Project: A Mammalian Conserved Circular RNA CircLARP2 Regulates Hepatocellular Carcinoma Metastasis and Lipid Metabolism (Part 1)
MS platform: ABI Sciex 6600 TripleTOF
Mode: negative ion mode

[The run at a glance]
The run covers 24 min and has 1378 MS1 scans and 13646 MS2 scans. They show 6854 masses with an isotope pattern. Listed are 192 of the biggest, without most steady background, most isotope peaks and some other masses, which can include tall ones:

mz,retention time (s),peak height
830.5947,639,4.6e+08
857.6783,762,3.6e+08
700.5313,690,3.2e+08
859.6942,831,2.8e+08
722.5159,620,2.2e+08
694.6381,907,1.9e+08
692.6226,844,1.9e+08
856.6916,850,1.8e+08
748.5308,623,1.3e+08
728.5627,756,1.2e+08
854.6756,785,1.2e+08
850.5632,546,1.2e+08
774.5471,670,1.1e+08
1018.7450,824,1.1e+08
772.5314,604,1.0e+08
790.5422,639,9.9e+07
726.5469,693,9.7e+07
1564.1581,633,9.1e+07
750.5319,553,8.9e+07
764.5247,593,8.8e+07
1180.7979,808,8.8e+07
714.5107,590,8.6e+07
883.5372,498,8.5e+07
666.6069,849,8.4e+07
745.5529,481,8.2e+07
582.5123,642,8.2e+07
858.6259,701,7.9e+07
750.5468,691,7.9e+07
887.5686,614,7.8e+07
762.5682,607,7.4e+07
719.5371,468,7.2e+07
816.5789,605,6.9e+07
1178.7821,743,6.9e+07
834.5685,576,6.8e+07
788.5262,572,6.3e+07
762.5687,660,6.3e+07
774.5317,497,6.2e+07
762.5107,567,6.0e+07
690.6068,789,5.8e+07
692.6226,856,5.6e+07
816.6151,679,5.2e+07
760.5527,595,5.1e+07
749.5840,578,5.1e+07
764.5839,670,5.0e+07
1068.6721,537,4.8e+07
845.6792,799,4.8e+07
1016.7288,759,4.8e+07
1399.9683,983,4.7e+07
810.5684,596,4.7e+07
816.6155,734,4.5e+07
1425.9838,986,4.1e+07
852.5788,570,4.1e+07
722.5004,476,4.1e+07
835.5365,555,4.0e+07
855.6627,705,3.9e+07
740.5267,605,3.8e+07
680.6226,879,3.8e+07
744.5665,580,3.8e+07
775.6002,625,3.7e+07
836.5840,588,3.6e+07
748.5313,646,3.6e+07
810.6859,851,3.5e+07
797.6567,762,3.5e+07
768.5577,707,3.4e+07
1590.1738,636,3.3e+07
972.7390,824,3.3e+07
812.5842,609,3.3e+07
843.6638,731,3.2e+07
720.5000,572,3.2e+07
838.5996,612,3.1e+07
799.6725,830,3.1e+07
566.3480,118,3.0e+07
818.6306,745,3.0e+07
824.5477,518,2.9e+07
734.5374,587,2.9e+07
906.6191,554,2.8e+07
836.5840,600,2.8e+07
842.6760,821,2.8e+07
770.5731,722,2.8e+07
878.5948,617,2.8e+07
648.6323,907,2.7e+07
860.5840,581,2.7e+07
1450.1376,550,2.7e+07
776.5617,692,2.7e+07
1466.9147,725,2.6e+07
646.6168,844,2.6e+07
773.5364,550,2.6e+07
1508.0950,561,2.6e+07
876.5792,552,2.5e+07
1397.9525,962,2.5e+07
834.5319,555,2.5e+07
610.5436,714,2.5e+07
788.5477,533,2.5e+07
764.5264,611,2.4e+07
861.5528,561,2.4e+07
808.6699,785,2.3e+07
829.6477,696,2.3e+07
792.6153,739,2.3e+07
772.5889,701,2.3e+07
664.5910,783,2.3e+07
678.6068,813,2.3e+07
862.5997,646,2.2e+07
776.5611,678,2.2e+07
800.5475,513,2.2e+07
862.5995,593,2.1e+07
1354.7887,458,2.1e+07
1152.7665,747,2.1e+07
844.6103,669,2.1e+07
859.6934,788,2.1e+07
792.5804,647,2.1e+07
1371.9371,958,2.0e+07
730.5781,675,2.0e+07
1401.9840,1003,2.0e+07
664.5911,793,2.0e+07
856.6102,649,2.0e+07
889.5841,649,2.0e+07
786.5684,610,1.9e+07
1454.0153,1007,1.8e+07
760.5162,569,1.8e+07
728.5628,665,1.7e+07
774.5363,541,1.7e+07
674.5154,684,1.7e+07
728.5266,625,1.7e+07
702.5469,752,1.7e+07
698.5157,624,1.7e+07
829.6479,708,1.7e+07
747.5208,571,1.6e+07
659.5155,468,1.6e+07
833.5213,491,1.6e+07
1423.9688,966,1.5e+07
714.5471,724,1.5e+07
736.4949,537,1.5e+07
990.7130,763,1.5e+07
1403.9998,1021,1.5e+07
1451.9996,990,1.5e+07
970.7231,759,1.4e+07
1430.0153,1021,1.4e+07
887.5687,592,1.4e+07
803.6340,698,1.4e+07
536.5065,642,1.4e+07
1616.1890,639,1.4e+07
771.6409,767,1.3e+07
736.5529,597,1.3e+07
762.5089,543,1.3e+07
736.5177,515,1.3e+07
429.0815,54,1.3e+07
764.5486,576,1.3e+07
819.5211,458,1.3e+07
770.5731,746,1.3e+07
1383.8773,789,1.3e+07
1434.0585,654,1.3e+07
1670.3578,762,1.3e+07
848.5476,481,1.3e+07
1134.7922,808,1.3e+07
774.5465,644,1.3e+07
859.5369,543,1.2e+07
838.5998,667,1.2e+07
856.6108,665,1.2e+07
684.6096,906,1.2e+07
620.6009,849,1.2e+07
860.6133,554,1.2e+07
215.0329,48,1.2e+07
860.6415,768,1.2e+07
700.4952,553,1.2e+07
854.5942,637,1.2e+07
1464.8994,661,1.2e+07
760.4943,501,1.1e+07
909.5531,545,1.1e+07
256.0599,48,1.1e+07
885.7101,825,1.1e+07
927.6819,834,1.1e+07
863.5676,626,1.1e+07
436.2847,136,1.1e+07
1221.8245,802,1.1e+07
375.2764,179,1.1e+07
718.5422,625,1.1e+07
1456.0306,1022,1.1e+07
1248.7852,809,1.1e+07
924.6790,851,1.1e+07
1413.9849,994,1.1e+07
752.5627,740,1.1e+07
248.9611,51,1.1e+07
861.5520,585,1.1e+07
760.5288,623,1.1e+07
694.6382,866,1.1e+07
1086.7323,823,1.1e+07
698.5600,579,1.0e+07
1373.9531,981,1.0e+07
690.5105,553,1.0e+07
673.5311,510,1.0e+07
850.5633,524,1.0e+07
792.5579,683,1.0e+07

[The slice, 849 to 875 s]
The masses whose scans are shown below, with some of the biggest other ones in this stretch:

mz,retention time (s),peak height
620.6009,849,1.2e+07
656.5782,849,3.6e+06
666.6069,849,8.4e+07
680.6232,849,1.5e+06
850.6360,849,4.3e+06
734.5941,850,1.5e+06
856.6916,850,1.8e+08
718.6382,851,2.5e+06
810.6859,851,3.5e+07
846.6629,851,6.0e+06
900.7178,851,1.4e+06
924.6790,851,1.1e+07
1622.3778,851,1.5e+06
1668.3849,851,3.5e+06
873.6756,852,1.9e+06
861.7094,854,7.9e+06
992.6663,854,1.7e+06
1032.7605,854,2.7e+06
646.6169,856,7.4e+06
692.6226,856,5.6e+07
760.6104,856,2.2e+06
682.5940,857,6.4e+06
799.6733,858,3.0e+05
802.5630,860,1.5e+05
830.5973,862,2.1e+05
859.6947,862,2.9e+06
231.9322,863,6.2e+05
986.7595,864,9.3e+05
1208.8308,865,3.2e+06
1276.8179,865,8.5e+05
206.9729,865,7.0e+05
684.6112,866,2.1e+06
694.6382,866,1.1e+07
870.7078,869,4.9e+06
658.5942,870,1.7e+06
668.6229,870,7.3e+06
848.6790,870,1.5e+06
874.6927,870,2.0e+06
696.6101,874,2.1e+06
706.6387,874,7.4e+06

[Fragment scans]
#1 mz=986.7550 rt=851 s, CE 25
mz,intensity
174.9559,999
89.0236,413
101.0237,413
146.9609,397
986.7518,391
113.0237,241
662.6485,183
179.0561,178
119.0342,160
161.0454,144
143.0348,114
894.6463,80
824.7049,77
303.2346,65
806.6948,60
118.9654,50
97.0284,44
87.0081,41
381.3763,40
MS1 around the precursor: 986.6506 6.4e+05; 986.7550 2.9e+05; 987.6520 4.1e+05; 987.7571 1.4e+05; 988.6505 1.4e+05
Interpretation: Ion formula probably C55H104NO13-. The spectrum may be mixed.

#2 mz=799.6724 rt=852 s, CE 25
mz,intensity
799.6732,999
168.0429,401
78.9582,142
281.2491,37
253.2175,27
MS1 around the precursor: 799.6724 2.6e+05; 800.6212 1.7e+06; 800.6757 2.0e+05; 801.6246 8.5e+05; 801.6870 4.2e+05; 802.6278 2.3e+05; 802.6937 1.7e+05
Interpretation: Likely formula C46H93N2O6P ([M-H]-, ion C46H92N2O6P-).
Fragment ions:
799.6732 C46H92N2O6P- (precursor)
281.2491 C18H33O2-
253.2175 C16H29O2-
168.0429 C4H11NO4P-

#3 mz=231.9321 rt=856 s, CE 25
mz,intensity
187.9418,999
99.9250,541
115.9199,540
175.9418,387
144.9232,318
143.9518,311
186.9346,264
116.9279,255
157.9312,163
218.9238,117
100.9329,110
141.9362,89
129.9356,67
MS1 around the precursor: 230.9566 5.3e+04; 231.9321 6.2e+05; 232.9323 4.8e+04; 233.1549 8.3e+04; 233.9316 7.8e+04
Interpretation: Likely inorganic or metal-containing ion.

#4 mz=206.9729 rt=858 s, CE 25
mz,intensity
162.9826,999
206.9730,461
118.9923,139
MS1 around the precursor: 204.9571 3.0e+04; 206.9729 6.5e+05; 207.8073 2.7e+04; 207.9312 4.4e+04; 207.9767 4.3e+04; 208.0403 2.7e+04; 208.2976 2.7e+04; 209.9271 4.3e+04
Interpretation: Likely inorganic or metal-containing ion.

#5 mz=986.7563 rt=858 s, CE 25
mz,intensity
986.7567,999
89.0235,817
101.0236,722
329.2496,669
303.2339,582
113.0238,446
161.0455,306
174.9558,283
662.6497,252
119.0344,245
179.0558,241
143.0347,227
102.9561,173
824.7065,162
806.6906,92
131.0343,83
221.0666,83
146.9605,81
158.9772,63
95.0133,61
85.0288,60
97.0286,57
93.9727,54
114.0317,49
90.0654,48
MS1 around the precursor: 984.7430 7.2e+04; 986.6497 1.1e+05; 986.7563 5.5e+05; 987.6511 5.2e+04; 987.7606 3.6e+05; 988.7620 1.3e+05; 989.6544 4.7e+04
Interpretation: Ion formula probably C55H104NO13-. This ion alone may not settle the call.
Fragment ions:
986.7567 C55H104NO13- (precursor)
806.6906 C49H92NO7-
662.6497 C43H84NO3-
329.2496 C22H33O2-
303.2339 C20H31O2-
221.0666 C8H13O7-
179.0558 C6H11O6-
161.0455 C6H9O5-
143.0347 C6H7O4-
119.0344 C4H7O4-
113.0238 C5H5O3-
95.0133 C5H3O2-

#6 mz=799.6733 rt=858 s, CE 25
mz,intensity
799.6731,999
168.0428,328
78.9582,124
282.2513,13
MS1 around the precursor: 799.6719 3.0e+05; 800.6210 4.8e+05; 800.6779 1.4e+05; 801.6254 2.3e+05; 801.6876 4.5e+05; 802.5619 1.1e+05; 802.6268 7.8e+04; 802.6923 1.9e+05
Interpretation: Composition C46H92N2O6P-; not identified further. Likely class: Sphingolipids.
Fragment ions:
799.6731 C46H92N2O6P- (precursor)
168.0428 C4H11NO4P-

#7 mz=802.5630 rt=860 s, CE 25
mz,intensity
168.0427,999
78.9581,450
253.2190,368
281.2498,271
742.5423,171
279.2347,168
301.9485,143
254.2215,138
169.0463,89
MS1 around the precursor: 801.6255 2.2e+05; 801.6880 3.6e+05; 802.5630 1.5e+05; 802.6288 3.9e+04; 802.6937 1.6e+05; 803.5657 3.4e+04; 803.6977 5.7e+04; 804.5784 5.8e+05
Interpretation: Likely formula C42H80NO8P ([M+HCOO]-, ion C43H81NO10P-).
Fragment ions:
742.5423 C41H77NO8P-
281.2498 C18H33O2-
279.2347 C18H31O2-
253.2190 C16H29O2-
168.0427 C4H11NO4P-

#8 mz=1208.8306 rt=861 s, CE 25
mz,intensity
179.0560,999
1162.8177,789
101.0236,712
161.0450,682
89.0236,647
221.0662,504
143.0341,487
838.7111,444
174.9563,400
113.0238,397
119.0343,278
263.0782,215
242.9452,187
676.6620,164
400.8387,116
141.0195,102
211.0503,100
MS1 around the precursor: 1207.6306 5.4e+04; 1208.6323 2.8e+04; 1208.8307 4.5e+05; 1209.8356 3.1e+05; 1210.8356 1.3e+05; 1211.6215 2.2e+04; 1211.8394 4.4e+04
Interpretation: Ion formula probably C63H118NO20-. This scan alone may not settle the call.

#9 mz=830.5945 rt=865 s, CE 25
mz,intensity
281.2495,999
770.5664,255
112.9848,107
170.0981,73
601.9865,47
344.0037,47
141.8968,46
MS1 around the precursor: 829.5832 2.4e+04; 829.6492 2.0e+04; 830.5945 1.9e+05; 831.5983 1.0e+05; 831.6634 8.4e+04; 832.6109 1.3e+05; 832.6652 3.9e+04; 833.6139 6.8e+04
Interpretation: Likely formula C44H84NO8P ([M+HCOO]-, ion C45H85NO10P-). Likely class: Glycerophospholipids.
Fragment ions:
281.2495 C18H33O2-
170.0981 C12H12N-

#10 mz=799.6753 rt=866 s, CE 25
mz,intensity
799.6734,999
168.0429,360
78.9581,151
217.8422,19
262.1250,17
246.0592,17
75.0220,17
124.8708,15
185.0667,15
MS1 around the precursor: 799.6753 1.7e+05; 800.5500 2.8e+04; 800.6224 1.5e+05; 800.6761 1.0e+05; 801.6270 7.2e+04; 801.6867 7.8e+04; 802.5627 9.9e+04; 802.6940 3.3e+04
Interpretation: Ion formula probably C46H92N2O6P-. This scan alone may not settle the call.
Fragment ions:
799.6734 C46H92N2O6P- (precursor)
168.0429 C4H11NO4P-

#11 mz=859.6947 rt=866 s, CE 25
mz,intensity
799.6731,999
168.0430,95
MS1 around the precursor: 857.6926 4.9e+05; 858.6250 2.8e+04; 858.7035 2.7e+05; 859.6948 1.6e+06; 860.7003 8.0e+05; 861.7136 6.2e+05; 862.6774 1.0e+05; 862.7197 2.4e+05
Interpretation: Lipid: SM 42:1;O2 (C47H95N2O6P, [M+HCOO]-). Sum composition; the individual chains are not resolved.
Fragment ions:
799.6731 C46H92N2O6P-
168.0430 C4H11NO4P-

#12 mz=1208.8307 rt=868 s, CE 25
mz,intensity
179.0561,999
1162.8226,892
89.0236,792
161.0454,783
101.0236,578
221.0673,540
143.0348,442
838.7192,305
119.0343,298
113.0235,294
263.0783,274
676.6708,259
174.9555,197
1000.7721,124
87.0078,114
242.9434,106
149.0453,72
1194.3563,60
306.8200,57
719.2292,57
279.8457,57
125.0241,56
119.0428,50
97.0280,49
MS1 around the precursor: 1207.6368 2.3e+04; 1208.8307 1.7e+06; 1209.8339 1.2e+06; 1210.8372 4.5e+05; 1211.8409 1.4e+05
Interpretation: Composition C63H118NO20-; not identified further.
Fragment ions:
1162.8226 C62H116NO18-
1000.7721 C56H106NO13-
838.7192 C50H96NO8-
263.0783 C10H15O8-
221.0673 C8H13O7-
179.0561 C6H11O6-
161.0454 C6H9O5-
149.0453 C5H9O5-
143.0348 C6H7O4-
125.0241 C6H5O3-

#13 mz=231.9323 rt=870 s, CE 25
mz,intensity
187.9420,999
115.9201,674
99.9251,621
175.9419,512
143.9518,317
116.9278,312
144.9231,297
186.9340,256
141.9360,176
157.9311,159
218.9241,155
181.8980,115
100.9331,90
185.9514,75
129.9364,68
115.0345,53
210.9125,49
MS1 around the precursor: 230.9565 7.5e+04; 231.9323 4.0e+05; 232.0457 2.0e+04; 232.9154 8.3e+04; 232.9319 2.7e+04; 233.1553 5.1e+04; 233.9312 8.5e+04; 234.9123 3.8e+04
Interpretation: Likely inorganic or metal-containing ion.

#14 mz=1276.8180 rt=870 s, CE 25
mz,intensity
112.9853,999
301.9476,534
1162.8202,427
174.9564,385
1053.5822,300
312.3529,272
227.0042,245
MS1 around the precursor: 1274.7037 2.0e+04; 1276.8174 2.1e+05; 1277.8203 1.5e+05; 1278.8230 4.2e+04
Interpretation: Ion formula probably C64H119NNaO22-. This ion alone may not settle the call.

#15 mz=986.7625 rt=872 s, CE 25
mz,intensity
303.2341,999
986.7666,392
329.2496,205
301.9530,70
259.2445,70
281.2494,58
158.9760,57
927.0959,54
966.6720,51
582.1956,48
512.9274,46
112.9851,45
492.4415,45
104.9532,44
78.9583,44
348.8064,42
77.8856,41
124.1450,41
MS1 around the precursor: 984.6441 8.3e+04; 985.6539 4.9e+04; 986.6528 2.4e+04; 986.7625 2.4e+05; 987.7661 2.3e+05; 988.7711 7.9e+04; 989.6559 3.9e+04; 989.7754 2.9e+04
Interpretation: Likely formula C59H106NO8P ([M-H]-, ion C59H105NO8P-). This scan alone may not settle the call.
Fragment ions:
986.7666 C59H105NO8P- (precursor)
329.2496 C22H33O2-
303.2341 C20H31O2-
281.2494 C18H33O2-
259.2445 C19H31-
Candidates for C59H106NO8P [M-H]-, with the chance of each:
CCC=CCC=CCC=CCC=CCCCCCCC(=O)OC(COC=CCCCCCCCCC=CCCCCCC)COP(=O)(O)OCCNC(=O)CCCCCCCCCCCCCCC (0.15)
CCC=CCC=CCC=CCC=CCCCCCCC(=O)OC(COC=CCCCCCCCCCCCCCC)COP(=O)(O)OCCNC(=O)CCCCCCCC=CCCCCCCCC (0.08)
other (0.77)

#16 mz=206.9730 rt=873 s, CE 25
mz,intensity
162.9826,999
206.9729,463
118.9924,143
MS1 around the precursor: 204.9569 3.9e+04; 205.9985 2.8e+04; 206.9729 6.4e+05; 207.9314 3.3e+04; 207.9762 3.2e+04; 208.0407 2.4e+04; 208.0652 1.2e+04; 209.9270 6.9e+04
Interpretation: Likely inorganic or metal-containing ion.

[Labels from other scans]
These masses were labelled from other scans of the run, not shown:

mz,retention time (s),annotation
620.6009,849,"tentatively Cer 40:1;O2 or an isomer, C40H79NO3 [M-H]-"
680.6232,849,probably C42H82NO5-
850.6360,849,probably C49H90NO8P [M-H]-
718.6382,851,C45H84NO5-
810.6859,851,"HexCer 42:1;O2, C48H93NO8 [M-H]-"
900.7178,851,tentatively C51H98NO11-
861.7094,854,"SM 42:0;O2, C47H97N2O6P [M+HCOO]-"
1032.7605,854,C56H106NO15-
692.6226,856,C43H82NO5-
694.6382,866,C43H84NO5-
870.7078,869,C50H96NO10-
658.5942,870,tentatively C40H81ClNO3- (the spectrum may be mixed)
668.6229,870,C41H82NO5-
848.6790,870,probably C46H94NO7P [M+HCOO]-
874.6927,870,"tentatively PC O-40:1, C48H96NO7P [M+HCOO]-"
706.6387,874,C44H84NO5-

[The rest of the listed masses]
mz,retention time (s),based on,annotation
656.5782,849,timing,probably [M+Cl]- of the molecule that gives 620.6009 (tentatively Cer 40:1;O2 or an isomer)
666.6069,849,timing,probably [M+HCOO]- of the molecule that gives 620.6009 (tentatively Cer 40:1;O2 or an isomer)
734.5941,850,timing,probably [M+CF3COO]- of the molecule that gives 620.6009 (tentatively Cer 40:1;O2 or an isomer)
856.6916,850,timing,probably [M+HCOO]- of the molecule that gives 810.6859 (HexCer 42:1;O2)
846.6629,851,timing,probably [M+Cl]- of the molecule that gives 810.6859 (HexCer 42:1;O2)
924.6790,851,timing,probably [M+CF3COO]- of the molecule that gives 810.6859 (HexCer 42:1;O2)
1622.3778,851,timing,probably [2M-H]- of the molecule that gives 810.6859 (HexCer 42:1;O2)
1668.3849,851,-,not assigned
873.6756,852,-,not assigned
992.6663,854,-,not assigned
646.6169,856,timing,probably [M-H]- of the molecule that gives 692.6226 (C42H81NO3)
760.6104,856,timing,probably [M+HCOO+HCOONa]- of the molecule that gives 692.6226 (C42H81NO3)
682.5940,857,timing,probably [M+Cl]- of the molecule that gives 692.6226 (C42H81NO3)
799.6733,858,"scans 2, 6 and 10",probably C46H93N2O6P [M-H]-
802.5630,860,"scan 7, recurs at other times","probably C42H80NO8P [M+HCOO]- (perhaps background, or a peak's tail)"
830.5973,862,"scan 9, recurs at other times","probably C44H84NO8P [M+HCOO]- (perhaps background, or a peak's tail)"
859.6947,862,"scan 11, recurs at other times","SM 42:1;O2, C47H95N2O6P [M+HCOO]- (perhaps background, or a peak's tail)"
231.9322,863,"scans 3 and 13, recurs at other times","probably an inorganic or metal-containing ion (perhaps background, or a peak's tail)"
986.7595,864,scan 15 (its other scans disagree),probably C59H106NO8P [M-H]-
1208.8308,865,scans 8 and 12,tentatively C63H118NO20-
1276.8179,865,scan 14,tentatively C64H119NNaO22-
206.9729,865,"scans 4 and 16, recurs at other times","probably an inorganic or metal-containing ion (perhaps background, or a peak's tail)"
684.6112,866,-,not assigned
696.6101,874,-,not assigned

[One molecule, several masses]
- At 849 s, 4 masses probably come from one molecule, tentatively Cer 40:1;O2 or an isomer (C40H79NO3): 620.6009 [M-H]-, 666.6069 [M+HCOO]-, 656.5782 [M+Cl]- and 734.5941 [M+CF3COO]-.
- At 851 s, 5 masses probably come from one molecule, HexCer 42:1;O2 (C48H93NO8): 810.6859 [M-H]-, 856.6916 [M+HCOO]-, 846.6629 [M+Cl]-, 924.6790 [M+CF3COO]- and 1622.3778 [2M-H]-.
- At 856 s, 4 masses probably come from one molecule, C42H81NO3: 692.6226 [M+HCOO]-, 646.6169 [M-H]-, 682.5940 [M+Cl]- and 760.6104 [M+HCOO+HCOONa]-.